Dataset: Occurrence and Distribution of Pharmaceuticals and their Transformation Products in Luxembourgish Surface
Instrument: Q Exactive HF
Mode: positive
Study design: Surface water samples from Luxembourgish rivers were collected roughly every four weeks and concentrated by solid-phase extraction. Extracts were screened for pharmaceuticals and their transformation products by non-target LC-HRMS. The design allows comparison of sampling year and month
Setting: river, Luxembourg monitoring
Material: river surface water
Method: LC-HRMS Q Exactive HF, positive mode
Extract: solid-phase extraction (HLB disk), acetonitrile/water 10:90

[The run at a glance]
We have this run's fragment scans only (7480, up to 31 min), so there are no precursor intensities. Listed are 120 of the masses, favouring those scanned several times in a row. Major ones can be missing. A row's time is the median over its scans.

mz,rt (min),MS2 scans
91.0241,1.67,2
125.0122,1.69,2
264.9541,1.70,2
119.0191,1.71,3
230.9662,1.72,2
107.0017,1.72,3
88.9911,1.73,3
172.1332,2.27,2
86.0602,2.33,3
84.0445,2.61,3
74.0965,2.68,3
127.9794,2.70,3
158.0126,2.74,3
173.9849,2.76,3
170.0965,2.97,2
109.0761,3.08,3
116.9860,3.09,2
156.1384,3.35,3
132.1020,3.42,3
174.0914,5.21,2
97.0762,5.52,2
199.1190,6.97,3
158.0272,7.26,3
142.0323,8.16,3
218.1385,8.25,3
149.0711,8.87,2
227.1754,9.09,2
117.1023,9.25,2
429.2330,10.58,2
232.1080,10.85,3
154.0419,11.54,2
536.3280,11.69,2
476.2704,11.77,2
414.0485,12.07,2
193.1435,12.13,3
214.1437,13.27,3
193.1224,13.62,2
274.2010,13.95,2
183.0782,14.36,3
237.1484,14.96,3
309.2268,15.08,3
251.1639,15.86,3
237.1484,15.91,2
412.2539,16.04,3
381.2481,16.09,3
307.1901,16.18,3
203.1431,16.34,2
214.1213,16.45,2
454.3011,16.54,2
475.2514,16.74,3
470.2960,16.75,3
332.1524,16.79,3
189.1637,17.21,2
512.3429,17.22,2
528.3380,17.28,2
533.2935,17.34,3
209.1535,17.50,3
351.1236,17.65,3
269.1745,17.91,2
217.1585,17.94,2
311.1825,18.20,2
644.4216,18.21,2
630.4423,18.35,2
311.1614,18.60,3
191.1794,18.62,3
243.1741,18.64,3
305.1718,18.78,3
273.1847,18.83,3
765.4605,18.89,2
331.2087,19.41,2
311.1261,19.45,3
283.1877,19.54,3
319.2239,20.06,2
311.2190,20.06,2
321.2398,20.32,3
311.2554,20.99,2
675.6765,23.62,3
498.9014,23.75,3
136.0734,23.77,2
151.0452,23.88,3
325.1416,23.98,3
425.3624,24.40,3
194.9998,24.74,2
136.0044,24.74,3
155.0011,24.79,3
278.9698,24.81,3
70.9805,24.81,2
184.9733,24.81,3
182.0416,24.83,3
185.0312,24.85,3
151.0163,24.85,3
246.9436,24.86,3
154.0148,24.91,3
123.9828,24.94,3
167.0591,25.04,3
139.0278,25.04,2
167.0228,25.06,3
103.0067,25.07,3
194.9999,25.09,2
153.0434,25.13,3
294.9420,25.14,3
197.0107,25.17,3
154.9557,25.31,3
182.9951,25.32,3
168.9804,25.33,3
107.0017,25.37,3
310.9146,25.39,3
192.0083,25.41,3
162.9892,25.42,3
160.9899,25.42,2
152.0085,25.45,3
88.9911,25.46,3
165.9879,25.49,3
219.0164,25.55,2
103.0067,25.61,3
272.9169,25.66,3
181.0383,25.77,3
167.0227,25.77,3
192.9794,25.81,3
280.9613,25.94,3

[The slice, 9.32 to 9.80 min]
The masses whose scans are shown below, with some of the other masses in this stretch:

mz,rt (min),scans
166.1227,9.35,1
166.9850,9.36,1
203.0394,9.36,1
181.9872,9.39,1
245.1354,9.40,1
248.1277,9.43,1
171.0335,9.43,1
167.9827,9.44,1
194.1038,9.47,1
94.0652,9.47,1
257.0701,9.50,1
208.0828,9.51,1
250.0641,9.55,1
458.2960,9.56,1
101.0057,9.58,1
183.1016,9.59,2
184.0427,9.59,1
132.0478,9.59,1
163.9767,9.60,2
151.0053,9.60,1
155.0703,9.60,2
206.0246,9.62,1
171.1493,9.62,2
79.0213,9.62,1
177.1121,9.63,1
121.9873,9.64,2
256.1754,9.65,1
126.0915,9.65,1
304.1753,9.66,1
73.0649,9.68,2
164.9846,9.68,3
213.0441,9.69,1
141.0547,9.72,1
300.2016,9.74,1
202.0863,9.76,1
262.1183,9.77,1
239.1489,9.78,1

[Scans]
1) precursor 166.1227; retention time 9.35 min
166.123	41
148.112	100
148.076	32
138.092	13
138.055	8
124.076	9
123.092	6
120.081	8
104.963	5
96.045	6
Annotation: Composition C10H16NO+; not identified further. (p = 1.00).
Peaks:
- m/z 166.123 C10H16NO+ precursor
- m/z 148.112 C10H14N+ (H2O lost)
- m/z 138.092 C8H12NO+ (C2H4 lost)
- m/z 124.076 C7H10NO+ (C3H6 lost)
- m/z 120.081 C8H10N+ (C2H6O lost)
- m/z 96.045 C5H6NO+ (C5H10 lost)

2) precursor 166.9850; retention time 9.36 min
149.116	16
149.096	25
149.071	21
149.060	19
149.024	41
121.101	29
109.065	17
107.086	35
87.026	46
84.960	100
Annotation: Likely inorganic or metal-containing ion. This scan alone may not settle the call. (p = 0.78)

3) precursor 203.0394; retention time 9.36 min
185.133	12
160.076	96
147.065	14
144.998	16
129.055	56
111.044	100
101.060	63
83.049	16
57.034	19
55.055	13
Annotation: Fragments with one fitting formula: 129.055 C6H9O3+, 111.044 C6H7O2+, 101.060 C5H9O2+, 57.034 C3H5O+, 55.055 C4H7+.

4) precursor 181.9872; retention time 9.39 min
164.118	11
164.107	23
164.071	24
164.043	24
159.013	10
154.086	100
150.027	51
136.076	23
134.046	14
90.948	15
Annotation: Likely inorganic or metal-containing ion. This scan alone may not settle the call. (p = 0.78)

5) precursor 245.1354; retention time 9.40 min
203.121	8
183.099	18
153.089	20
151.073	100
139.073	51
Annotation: Ion formula probably C8H17N6O3+. (p = 0.66). Class: Organooxygen compounds.
Peaks:
- m/z 183.099 C6H11N6O+ (C2H6O2 lost)

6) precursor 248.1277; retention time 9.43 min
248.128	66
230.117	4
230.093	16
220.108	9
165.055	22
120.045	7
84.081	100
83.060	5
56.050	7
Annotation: Ion formula probably C14H18NO3+. (p = 0.63).
Peaks:
- m/z 248.128 C14H18NO3+ precursor
- m/z 230.117 C14H16NO2+ (H2O lost)
- m/z 165.055 C9H9O3+ (C5H9N lost)
- m/z 120.045 C7H6NO+
- m/z 84.081 C5H10N+
- m/z 56.050 C3H6N+

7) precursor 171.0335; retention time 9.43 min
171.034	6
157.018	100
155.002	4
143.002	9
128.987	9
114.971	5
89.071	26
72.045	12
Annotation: Likely calcium adduct ion: CaC7H10NNa+. (p = 0.72)

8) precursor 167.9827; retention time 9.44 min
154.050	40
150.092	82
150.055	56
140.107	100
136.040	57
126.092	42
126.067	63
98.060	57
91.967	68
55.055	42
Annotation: Likely inorganic or metal-containing ion. This scan alone may not settle the call. (p = 0.78)

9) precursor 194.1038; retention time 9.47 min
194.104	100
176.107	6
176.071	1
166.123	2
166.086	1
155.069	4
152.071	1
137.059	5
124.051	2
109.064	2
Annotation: Ion formula probably C8H12N5O+. The call may need more than this one scan.

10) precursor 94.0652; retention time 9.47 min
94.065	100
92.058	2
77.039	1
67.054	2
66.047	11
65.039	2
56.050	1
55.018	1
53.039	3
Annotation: Composition C6H8N+; not identified further. (p = 1.00). Class: Benzene and substituted derivatives.
Peaks:
- m/z 94.065 C6H8N+ precursor
- m/z 77.039 C6H5+ (NH3 lost)
- m/z 67.054 C5H7+ (HCN lost)
- m/z 65.039 C5H5+ (CH3N lost)
- m/z 56.050 C3H6N+ (C3H2 lost)
- m/z 53.039 C4H5+ (C2H3N lost)

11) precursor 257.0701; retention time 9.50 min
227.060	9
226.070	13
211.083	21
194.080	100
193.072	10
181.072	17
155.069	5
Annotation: [M+H]+ of C9H12N4O3S, probably 1,3-dimethyl-7-(methylsulfinylmethyl)purine-2,6-dione, Cn1c(=O)c2c(ncn2C[S+](C)[O-])n(C)c1=O. (p = 0.73). Class: Imidazopyrimidines.
Peaks:
- m/z 227.060 C8H11N4O2S+ (CH2O lost)
- m/z 211.083 C8H11N4O3+ (CH2S lost)
- m/z 194.080 C8H10N4O2+•
- m/z 193.072 C8H9N4O2+ (*Cn1cnc2c1c(=O)n(C)c(=O)n2C)
- m/z 181.072 C7H9N4O2+ (*n1cnc2c1c(=O)n(C)c(=O)n2C)
Possible structures for C9H12N4O3S [M+H]+ (probability):
- 1,3-dimethyl-7-(methylsulfinylmethyl)purine-2,6-dione, Cn1c(=O)c2c(ncn2C[S+](C)[O-])n(C)c1=O: 0.73
- something else: 0.27

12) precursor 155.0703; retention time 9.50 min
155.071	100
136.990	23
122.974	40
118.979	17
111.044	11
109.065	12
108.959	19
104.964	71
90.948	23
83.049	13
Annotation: Composition C8H11O3+; not identified further. May be an in-source fragment.

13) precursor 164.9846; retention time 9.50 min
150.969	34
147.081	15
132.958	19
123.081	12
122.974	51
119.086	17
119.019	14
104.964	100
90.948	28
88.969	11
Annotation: Likely iron adduct ion: FeC3H9O4+. (p = 0.97)

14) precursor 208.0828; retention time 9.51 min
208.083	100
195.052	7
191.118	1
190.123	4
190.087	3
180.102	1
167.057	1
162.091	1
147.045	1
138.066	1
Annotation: Fragments with one fitting formula: 167.057 C6H7N4O2+, 138.066 C6H8N3O+.

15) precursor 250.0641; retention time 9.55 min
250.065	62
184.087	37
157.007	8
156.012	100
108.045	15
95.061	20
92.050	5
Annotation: [M+H]+, C11H11N3O2S, c1cc(N)ccc1S(=O)(=O)Nc1ccccn1, Sulfapyridine [level 2].
Peaks:
- m/z 250.065 C11H12N3O2S+ precursor
- m/z 184.087 C11H10N3+ (H2O2S lost)
- m/z 157.007 C5H5N2O2S+ (*S(=O)(=O)Nc1ccccn1)
- m/z 156.012 C6H6NO2S+ (*S(=O)(=O)c1ccc(N)cc1)
- m/z 108.045 C6H6NO+
- m/z 95.061 C5H7N2+ (*Nc1ccccn1)
- m/z 92.050 C6H6N+ (*c1ccc(N)cc1)

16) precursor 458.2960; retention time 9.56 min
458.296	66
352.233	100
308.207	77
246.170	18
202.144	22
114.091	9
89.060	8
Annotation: C20H44NO10+; most likely C20H43NO10 as [M+H]+. No structure assigned. (p = 0.79).
Peaks:
- m/z 458.296 C20H44NO10+ precursor
- m/z 352.233 C16H34NO7+
- m/z 308.207 C14H30NO6+
- m/z 246.170 C12H24NO4+
- m/z 202.144 C10H20NO3+
- m/z 114.091 C6H12NO+
- m/z 89.060 C4H9O2+
Possible structures for C20H43NO10 [M+H]+ (probability):
- OCCOCCOCCOCCN(CCOCCOCCO)CCOCCOCCO (in silico): 0.15
- OCCOCCOCCOCCN(CCOCCO)CCOCCOCCOCCO (in silico): 0.03
- something else: 0.82

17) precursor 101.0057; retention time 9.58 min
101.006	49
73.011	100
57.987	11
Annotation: Ion formula probably C4H5OS+. May be an in-source fragment. (p = 0.79).
Peaks:
- m/z 101.006 C4H5OS+ precursor
- m/z 73.011 C3H5S+ (CO lost)

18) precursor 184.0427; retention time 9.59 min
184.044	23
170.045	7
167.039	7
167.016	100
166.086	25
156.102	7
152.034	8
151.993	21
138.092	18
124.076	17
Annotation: Ion formula probably C8H10NO2S+. (p = 0.75).
Peaks:
- m/z 184.044 C8H10NO2S+ precursor
- m/z 167.016 C8H7O2S+ (NH3 lost)
- m/z 151.993 C7H4O2S+•
- m/z 124.076 C7H10NO+ (COS lost)

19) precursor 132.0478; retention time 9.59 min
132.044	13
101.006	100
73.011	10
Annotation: Composition C5H10NOS+; not identified further. (p = 1.00).
Peaks:
- m/z 101.006 C4H5OS+ (CH5N lost)
- m/z 73.011 C3H5S+ (C2H5NO lost)

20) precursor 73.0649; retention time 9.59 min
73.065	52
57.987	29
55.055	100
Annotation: C4H9O+; most likely C4H8O as [M+H]+. No structure assigned. (p = 0.93). Class: Organooxygen compounds.
Peaks:
- m/z 73.065 C4H9O+ precursor
- m/z 55.055 C4H7+ (H2O lost)
Possible structures for C4H8O [M+H]+ (probability):
- Butanone, CCC(C)=O: 0.47
- 2-methylpropanal, CC(C)C=O: 0.11
- something else: 0.42

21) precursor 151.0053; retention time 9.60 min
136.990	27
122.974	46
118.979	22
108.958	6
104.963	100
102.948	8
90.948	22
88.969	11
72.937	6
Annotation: Likely inorganic or metal-containing ion. (p = 0.80)

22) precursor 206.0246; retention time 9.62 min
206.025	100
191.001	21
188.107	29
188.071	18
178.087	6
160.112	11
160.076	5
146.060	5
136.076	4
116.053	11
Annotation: Ion formula probably C8H9NNaO2S+. This ion alone may not settle the call.

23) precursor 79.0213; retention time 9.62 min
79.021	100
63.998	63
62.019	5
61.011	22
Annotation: Dimethyl sulfoxide, C[S+](C)[O-]; C2H6OS, [M+H]+. No standard was run. (p = 0.90).
Peaks:
- m/z 79.021 C2H7OS+ precursor
- m/z 61.011 C2H5S+ (H2O lost)
Possible structures for C2H6OS [M+H]+ (probability):
- Dimethyl sulfoxide, C[S+](C)[O-]: 0.90
- something else: 0.10

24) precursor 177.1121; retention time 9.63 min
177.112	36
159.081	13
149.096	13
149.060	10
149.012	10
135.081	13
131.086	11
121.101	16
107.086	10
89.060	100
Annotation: The ion at 89.060 would be the monomer if this is a proton-bound dimer. Fragments with one fitting formula: 89.060 C4H9O2+. Possible markers: 89.060 (polyethylene glycol unit). Ranked ion formulas (unconfirmed): C8H17O4+ 0.12.

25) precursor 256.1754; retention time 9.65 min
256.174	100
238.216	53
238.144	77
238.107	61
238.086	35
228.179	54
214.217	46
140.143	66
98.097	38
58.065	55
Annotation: Composition C10H26NO6+; not identified further. This scan alone may not settle the call.

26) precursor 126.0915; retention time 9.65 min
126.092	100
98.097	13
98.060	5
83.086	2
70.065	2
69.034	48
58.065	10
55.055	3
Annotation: Composition C7H12NO+; not identified further. (p = 1.00).
Peaks:
- m/z 126.092 C7H12NO+ precursor
- m/z 98.097 C6H12N+ (CO lost)
- m/z 98.060 C5H8NO+ (C2H4 lost)
- m/z 83.086 C6H11+ (HNCO lost)
- m/z 70.065 C4H8N+ (C3H4O lost)
- m/z 69.034 C4H5O+ (C3H7N lost)
- m/z 58.065 C3H8N+ (C4H4O lost)
- m/z 55.055 C4H7+ (C3H5NO lost)

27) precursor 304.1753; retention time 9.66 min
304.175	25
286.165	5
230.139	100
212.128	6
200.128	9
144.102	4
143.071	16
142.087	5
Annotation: C14H26NO6+; most likely C14H25NO6 as [M+H]+. No structure assigned. (p = 0.98). Class: Carboxylic acids and derivatives.
Peaks:
- m/z 304.175 C14H26NO6+ precursor
- m/z 286.165 C14H24NO5+ (H2O lost)
- m/z 230.139 C11H20NO4+ (C3H6O2 lost)
- m/z 212.128 C11H18NO3+ (C3H8O3 lost)
- m/z 200.128 C10H18NO3+
- m/z 144.102 C7H14NO2+
- m/z 143.071 C7H11O3+
- m/z 142.087 C7H12NO2+

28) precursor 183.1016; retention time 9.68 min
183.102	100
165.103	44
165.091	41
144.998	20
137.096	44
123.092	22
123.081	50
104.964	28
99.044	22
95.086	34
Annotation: Composition C10H15O3+; not identified further. (p = 1.00).
Peaks:
- m/z 183.102 C10H15O3+ precursor
- m/z 165.091 C10H13O2+ (H2O lost)
- m/z 137.096 C9H13O+ (CH2O2 lost)
- m/z 123.081 C8H11O+ (C2H4O2 lost)
- m/z 99.044 C5H7O2+ (C5H8O lost)
- m/z 95.086 C7H11+ (C3H4O3 lost)

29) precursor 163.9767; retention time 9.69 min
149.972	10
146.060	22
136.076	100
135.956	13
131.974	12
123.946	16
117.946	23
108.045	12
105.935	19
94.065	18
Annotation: Likely inorganic or metal-containing ion. (p = 0.80)

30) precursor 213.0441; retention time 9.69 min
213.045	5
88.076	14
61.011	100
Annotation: Ranked ion formulas (unconfirmed): C7H9N4O2S+ 0.17.

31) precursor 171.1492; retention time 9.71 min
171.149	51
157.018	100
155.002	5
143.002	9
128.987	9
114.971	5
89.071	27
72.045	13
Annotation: Ion formula probably C9H19N2O+. Much of the strong signal is not assigned to this ion.

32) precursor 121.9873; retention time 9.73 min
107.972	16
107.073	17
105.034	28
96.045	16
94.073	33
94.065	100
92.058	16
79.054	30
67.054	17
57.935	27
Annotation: Unassigned.

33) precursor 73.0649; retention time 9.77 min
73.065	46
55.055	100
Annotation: C4H9O+; most likely C4H8O as [M+H]+. No structure assigned. (p = 0.95). Class: Organooxygen compounds.
Peaks:
- m/z 73.065 C4H9O+ precursor
- m/z 55.055 C4H7+ (H2O lost)
Possible structures for C4H8O [M+H]+ (probability):
- Butanone, CCC(C)=O: 0.47
- 2-methylpropanal, CC(C)C=O: 0.11
- something else: 0.42

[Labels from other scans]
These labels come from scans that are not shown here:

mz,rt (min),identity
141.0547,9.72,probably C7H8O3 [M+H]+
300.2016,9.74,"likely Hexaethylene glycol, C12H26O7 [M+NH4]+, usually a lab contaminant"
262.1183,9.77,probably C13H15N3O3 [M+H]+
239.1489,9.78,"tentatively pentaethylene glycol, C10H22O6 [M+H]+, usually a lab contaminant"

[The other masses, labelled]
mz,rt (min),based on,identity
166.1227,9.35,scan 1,C10H16NO+
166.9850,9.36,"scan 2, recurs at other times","probably an inorganic or metal-containing ion (perhaps background, or a peak's tail)"
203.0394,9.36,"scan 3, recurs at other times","unassigned (perhaps background, or a peak's tail)"
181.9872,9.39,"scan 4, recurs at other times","probably an inorganic or metal-containing ion (perhaps background, or a peak's tail)"
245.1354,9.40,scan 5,tentatively C8H17N6O3+
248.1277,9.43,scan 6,tentatively C14H18NO3+
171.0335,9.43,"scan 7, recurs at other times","probably a calcium adduct ion (perhaps background, or a peak's tail)"
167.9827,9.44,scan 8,probably an inorganic or metal-containing ion
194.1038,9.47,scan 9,tentatively C8H12N5O+
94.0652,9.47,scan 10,C6H8N+
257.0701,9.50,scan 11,"likely 1,3-dimethyl-7-(methylsulfinylmethyl)purine-2,6-dione, C9H12N4O3S [M+H]+"
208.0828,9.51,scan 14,unassigned
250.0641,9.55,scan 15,"putatively Sulfapyridine, C11H11N3O2S [M+H]+, often an added standard"
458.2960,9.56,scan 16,probably C20H43NO10 [M+H]+
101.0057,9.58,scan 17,tentatively C4H5OS+
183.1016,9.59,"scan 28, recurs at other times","C10H15O3+ (perhaps background, or a peak's tail)"
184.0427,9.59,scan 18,tentatively C8H10NO2S+
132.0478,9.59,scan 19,C5H10NOS+
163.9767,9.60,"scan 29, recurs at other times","probably an inorganic or metal-containing ion (perhaps background, or a peak's tail)"
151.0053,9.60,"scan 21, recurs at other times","probably an inorganic or metal-containing ion (perhaps background, or a peak's tail)"
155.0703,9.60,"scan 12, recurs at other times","probably C8H11O3+ (perhaps background, or a peak's tail)"
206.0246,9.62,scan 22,tentatively C8H9NNaO2S+
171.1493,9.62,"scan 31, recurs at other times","tentatively C9H19N2O+ (the spectrum may be mixed) (perhaps background, or a peak's tail)"
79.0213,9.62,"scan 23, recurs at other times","Dimethyl sulfoxide, C2H6OS [M+H]+, usually a lab contaminant (perhaps background, or a peak's tail)"
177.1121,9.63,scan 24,unassigned
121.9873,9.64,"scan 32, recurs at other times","unassigned (perhaps background, or a peak's tail)"
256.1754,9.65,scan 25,probably C10H26NO6+
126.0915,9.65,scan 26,C7H12NO+
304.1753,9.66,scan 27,probably C14H25NO6 [M+H]+
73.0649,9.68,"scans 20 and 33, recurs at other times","probably C4H8O [M+H]+ (perhaps background, or a peak's tail)"
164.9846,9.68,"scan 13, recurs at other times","probably an iron adduct ion (perhaps background, or a peak's tail)"
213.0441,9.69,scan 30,unassigned
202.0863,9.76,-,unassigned